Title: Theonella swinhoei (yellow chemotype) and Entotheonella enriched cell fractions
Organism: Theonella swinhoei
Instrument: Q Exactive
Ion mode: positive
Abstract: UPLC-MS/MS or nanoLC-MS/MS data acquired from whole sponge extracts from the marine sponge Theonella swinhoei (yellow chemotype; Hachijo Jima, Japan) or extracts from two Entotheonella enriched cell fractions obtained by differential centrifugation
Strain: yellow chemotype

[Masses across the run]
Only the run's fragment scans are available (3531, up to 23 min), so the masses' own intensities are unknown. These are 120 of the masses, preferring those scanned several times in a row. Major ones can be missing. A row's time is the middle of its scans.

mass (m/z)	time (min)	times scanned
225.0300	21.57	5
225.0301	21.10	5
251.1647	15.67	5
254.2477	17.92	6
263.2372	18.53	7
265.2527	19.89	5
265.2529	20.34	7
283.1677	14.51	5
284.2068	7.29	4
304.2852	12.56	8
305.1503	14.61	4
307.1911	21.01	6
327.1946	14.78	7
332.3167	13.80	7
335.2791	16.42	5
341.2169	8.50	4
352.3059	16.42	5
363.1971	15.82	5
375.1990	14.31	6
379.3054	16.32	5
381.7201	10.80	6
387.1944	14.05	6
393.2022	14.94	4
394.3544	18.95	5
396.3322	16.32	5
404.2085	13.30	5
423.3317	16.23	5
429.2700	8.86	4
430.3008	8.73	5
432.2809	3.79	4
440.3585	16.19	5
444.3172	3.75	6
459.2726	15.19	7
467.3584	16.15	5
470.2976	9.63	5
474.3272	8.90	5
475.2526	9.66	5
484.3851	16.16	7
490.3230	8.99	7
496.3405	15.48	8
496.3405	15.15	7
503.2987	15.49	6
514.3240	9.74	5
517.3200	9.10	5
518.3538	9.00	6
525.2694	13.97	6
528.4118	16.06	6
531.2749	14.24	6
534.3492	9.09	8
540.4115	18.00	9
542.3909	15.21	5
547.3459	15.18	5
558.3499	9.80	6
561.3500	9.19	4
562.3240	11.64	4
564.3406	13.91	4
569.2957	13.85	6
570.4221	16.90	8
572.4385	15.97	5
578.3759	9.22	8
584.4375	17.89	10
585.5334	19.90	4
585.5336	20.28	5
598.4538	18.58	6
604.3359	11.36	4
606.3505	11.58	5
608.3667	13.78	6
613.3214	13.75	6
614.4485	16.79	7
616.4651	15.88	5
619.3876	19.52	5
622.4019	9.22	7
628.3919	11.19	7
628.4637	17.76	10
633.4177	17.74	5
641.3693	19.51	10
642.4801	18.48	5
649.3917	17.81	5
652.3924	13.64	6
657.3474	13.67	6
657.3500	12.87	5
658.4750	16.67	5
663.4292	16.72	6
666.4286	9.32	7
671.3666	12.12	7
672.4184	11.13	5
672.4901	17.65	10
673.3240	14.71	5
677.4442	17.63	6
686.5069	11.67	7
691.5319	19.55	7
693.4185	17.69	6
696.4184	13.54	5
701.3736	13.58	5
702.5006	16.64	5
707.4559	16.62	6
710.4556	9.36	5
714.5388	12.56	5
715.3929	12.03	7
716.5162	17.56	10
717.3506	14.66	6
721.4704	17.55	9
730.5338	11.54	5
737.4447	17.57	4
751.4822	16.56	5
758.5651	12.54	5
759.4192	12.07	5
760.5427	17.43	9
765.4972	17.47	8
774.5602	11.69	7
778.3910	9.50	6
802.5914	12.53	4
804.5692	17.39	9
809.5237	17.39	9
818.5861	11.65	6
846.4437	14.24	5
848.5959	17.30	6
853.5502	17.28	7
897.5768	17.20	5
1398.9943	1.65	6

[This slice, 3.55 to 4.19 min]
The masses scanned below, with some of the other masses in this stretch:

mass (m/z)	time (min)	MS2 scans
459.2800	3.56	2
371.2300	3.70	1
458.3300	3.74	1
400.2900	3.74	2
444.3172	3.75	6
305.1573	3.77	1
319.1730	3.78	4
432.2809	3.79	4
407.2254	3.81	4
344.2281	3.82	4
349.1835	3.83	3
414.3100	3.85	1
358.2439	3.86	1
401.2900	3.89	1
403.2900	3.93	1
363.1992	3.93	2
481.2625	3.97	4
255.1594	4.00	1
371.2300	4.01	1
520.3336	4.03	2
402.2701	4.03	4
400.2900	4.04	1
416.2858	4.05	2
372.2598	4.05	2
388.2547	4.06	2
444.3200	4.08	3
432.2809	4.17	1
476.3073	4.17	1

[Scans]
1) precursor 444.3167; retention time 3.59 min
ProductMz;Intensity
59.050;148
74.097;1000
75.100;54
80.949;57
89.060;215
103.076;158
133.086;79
Best ion formula, uncertain: C20H46NO9+. (p = 0.65). Likely class: Organooxygen compounds.
Peaks: 59.050 C3H7O+; 89.060 C4H9O2+; 103.076 C5H11O2+

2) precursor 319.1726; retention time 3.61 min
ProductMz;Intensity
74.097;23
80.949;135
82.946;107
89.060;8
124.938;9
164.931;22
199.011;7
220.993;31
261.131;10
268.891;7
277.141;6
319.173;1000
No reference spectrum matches. Formula: undetermined. Small ions: 89.060 C4H9O2+, 74.097 C4H12N+.

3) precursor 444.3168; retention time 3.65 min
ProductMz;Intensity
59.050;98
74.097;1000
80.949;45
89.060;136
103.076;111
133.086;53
Best ion formula, uncertain: C20H46NO9+. (p = 0.65).
Peaks: 59.050 C3H7O+; 89.060 C4H9O2+; 103.076 C5H11O2+

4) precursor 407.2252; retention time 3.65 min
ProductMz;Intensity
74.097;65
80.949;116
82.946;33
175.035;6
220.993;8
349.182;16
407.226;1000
Ion formula C17H36NaO9+; adduct and structure open. Another ion of the same compound would help confirm this.

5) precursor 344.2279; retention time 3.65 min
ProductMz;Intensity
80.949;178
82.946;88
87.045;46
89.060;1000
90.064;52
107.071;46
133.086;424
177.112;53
[M+NH4]+ of C14H30O8; best candidate, uncertain: heptaethylene glycol, OCCOCCOCCOCCOCCOCCOCCO. (p = 0.57). Likely class: Organooxygen compounds.
Possible structures for C14H30O8 [M+NH4]+ (probability): 0.57 heptaethylene glycol, OCCOCCOCCOCCOCCOCCOCCO; 0.43 other
Peaks: 87.045 C4H7O2+; 89.060 C4H9O2+; 107.071 C4H11O3+; 177.112 C8H17O4+

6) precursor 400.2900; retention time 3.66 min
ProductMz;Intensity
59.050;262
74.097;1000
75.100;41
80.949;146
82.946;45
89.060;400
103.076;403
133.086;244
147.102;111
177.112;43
Best ion formula, uncertain: C18H42NO8+. (p = 0.55).
Peaks: 59.050 C3H7O+; 89.060 C4H9O2+; 103.076 C5H11O2+; 147.102 C7H15O3+; 177.112 C8H17O4+

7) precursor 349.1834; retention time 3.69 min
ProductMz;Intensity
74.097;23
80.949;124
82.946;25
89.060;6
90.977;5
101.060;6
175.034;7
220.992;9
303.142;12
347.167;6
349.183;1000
Ion formula C14H30NaO8+; adduct and structure open. Another ion of the same compound would help confirm this.

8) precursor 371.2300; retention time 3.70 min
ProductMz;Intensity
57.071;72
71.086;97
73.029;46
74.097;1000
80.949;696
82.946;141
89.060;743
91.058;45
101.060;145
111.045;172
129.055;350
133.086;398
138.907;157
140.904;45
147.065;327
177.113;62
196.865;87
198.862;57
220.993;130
Best ion formula, uncertain: C16H35O9+. This spectrum alone may not be enough to confirm it. (p = 0.57).
Possible structures for C16H34O9 [M+H]+ (probability): 0.37 Octaethylene glycol, OCCOCCOCCOCCOCCOCCOCCOCCO; 0.63 other
Peaks: 57.071 C4H9+; 71.086 C5H11+; 73.029 C3H5O2+; 89.060 C4H9O2+; 101.060 C5H9O2+; 111.045 C6H7O2+; 129.055 C6H9O3+; 147.065 C6H11O4+; 177.113 C8H17O4+

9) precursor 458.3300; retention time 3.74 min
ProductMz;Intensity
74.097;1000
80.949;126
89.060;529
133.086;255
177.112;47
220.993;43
Best ion formula, uncertain: C21H48NO9+. (p = 0.51).
Peaks: 89.060 C4H9O2+; 177.112 C8H17O4+

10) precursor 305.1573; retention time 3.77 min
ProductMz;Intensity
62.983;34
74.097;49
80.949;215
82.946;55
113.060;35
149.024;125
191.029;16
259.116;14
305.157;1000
Best ion formula, uncertain: C12H26NaO7+. Another ion of the same compound would help confirm this.

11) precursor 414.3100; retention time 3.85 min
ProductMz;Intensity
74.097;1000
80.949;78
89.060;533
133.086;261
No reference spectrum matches. Formula: undetermined. Small ions: 89.060 C4H9O2+, 74.097 C4H12N+. Commonly read as 89.060 (polyethylene glycol unit), though other structures fit.

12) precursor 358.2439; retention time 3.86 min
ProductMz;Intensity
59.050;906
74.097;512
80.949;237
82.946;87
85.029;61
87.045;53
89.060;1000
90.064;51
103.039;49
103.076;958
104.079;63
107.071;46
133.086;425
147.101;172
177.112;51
Ion formula C15H36NO8+; adduct and structure open. (p = 1.00). Likely class: Organooxygen compounds.
Peaks: 59.050 C3H7O+; 85.029 C4H5O2+; 87.045 C4H7O2+; 89.060 C4H9O2+; 103.039 C4H7O3+; 103.076 C5H11O2+; 107.071 C4H11O3+; 147.101 C7H15O3+; 177.112 C8H17O4+

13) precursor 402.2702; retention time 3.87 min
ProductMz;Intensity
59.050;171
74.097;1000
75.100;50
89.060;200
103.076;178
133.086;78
Ion formula C17H40NO9+; adduct and structure open. (p = 0.97). Likely class: Organooxygen compounds.
Peaks: 59.050 C3H7O+; 89.060 C4H9O2+; 103.076 C5H11O2+

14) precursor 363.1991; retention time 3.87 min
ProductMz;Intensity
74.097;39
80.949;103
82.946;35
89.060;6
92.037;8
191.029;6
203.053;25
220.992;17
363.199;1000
Ion formula C15H32NaO8+; adduct and structure open. Another ion of the same compound would help confirm this.

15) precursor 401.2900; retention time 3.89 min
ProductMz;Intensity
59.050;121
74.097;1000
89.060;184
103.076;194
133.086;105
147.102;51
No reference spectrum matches. Formula: undetermined. Small ions: 103.076 C5H11O2+, 89.060 C4H9O2+, 74.097 C4H12N+, 59.050 C3H7O+. Commonly read as 89.060 (polyethylene glycol unit), though other structures fit.

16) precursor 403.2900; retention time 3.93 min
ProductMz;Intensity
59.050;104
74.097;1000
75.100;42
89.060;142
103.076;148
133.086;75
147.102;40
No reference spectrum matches. Formula: undetermined. Small ions: 103.076 C5H11O2+, 89.060 C4H9O2+, 74.097 C4H12N+, 59.050 C3H7O+.

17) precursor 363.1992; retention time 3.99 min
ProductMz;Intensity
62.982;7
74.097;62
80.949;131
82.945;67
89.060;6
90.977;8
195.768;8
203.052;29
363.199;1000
Ion formula C15H32NaO8+; adduct and structure open. Another ion of the same compound would help confirm this.

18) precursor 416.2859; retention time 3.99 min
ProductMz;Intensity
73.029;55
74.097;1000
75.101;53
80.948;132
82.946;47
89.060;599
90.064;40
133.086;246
Best ion formula, uncertain: C18H42NO9+. (p = 0.57).
Peaks: 73.029 C3H5O2+; 89.060 C4H9O2+

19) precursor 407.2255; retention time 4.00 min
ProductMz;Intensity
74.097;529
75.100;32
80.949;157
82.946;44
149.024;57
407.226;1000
Ion formula C17H36NaO9+; adduct and structure open. Another ion of the same compound would help confirm this.

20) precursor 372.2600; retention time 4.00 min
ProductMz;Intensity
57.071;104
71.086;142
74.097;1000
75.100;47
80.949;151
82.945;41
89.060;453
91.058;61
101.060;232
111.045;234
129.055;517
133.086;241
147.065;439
Best ion formula, uncertain: C16H38NO8+. (p = 0.76).
Peaks: 57.071 C4H9+; 71.086 C5H11+; 89.060 C4H9O2+; 101.060 C5H9O2+; 111.045 C6H7O2+; 129.055 C6H9O3+; 147.065 C6H11O4+

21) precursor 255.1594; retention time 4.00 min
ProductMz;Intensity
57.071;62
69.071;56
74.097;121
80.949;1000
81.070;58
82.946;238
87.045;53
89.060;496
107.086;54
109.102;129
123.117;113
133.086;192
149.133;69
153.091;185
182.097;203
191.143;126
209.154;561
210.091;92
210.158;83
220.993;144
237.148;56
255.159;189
Best ion formula, uncertain: C14H23O4+. (p = 0.83).
Peaks: 57.071 C4H9+; 69.071 C5H9+; 81.070 C6H9+; 87.045 C4H7O2+; 107.086 C8H11+; 109.102 C8H13+; 123.117 C9H15+; 149.133 C11H17+; 153.091 C9H13O2+; 191.143 C13H19O+; 209.154 C13H21O2+; 237.148 C14H21O3+; 255.159 precursor

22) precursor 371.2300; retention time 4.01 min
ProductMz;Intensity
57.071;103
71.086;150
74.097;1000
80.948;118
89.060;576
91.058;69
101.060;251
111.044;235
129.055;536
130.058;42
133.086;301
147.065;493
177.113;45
Best ion formula, uncertain: C16H35O9+. Another ion of the same compound would help confirm this. (p = 0.53).
Peaks: 57.071 C4H9+; 71.086 C5H11+; 89.060 C4H9O2+; 101.060 C5H9O2+; 111.044 C6H7O2+; 129.055 C6H9O3+; 147.065 C6H11O4+; 177.113 C8H17O4+

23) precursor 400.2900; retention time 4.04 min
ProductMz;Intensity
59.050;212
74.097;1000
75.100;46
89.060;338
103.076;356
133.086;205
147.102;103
Best ion formula, uncertain: C18H42NO8+. (p = 0.55).
Peaks: 59.050 C3H7O+; 89.060 C4H9O2+; 103.076 C5H11O2+; 147.102 C7H15O3+

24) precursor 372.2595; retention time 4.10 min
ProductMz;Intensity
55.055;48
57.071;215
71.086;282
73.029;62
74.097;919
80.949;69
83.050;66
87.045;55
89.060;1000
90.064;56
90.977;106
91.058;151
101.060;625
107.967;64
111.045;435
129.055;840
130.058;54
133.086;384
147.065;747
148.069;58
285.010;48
Best ion formula, uncertain: C16H38NO8+. (p = 0.76).
Peaks: 55.055 C4H7+; 57.071 C4H9+; 71.086 C5H11+; 73.029 C3H5O2+; 83.050 C5H7O+; 87.045 C4H7O2+; 89.060 C4H9O2+; 101.060 C5H9O2+; 111.045 C6H7O2+; 129.055 C6H9O3+; 147.065 C6H11O4+

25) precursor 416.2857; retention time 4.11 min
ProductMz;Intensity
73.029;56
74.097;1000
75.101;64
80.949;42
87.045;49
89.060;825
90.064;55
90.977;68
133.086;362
Best ion formula, uncertain: C18H42NO9+. (p = 0.57).
Peaks: 73.029 C3H5O2+; 87.045 C4H7O2+; 89.060 C4H9O2+

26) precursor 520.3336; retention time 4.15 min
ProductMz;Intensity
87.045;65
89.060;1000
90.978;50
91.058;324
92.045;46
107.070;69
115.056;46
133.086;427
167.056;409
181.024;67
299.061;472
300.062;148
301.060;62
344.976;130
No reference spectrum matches. Formula: undetermined. Small ions: 107.070 C4H11O3+, 89.060 C4H9O2+, 87.045 C4H7O2+. Commonly read as 89.060 (polyethylene glycol unit), though other structures fit.

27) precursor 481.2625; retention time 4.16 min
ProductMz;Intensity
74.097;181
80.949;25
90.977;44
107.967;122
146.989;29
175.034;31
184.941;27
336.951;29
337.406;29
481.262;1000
Ion formula C20H42NaO11+; adduct and structure open. Another ion of the same compound would help confirm this.

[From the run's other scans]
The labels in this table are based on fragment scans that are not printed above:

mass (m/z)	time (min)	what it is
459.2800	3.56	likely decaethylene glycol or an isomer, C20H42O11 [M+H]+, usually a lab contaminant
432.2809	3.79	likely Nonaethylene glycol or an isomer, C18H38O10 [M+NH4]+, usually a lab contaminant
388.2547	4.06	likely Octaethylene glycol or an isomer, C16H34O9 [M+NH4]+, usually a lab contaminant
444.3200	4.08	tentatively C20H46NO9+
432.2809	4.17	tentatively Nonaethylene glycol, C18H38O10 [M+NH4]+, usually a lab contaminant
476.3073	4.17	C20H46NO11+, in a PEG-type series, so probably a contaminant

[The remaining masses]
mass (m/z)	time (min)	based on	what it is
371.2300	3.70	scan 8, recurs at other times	tentatively C16H35O9+ (perhaps background, or a peak's tail)
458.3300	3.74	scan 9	tentatively C21H48NO9+
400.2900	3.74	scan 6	tentatively C18H42NO8+
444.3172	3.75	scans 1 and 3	tentatively C20H46NO9+
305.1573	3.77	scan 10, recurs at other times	tentatively C12H26NaO7+ (perhaps background, or a peak's tail)
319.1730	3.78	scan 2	not assigned
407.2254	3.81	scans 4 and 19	probably C17H36NaO9+
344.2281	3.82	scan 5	tentatively heptaethylene glycol, C14H30O8 [M+NH4]+, usually a lab contaminant
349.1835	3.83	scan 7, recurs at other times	probably C14H30NaO8+ (perhaps background, or a peak's tail)
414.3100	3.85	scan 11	not assigned
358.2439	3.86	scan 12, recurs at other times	C15H36NO8+ (perhaps background, or a peak's tail)
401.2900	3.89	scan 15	not assigned
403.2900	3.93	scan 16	not assigned
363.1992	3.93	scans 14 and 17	probably C15H32NaO8+
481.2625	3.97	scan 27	probably C20H42NaO11+
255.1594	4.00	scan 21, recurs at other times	tentatively C14H23O4+ (perhaps background, or a peak's tail)
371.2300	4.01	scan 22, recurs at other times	tentatively C16H35O9+ (perhaps background, or a peak's tail)
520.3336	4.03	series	probably an ethoxylated polymer, one of a series with steps of C2H4O
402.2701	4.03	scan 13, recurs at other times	C17H40NO9+ (perhaps background, or a peak's tail)
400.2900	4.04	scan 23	tentatively C18H42NO8+
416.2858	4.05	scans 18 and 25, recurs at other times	tentatively C18H42NO9+ (perhaps background, or a peak's tail)
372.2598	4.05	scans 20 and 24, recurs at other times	tentatively C16H38NO8+ (perhaps background, or a peak's tail)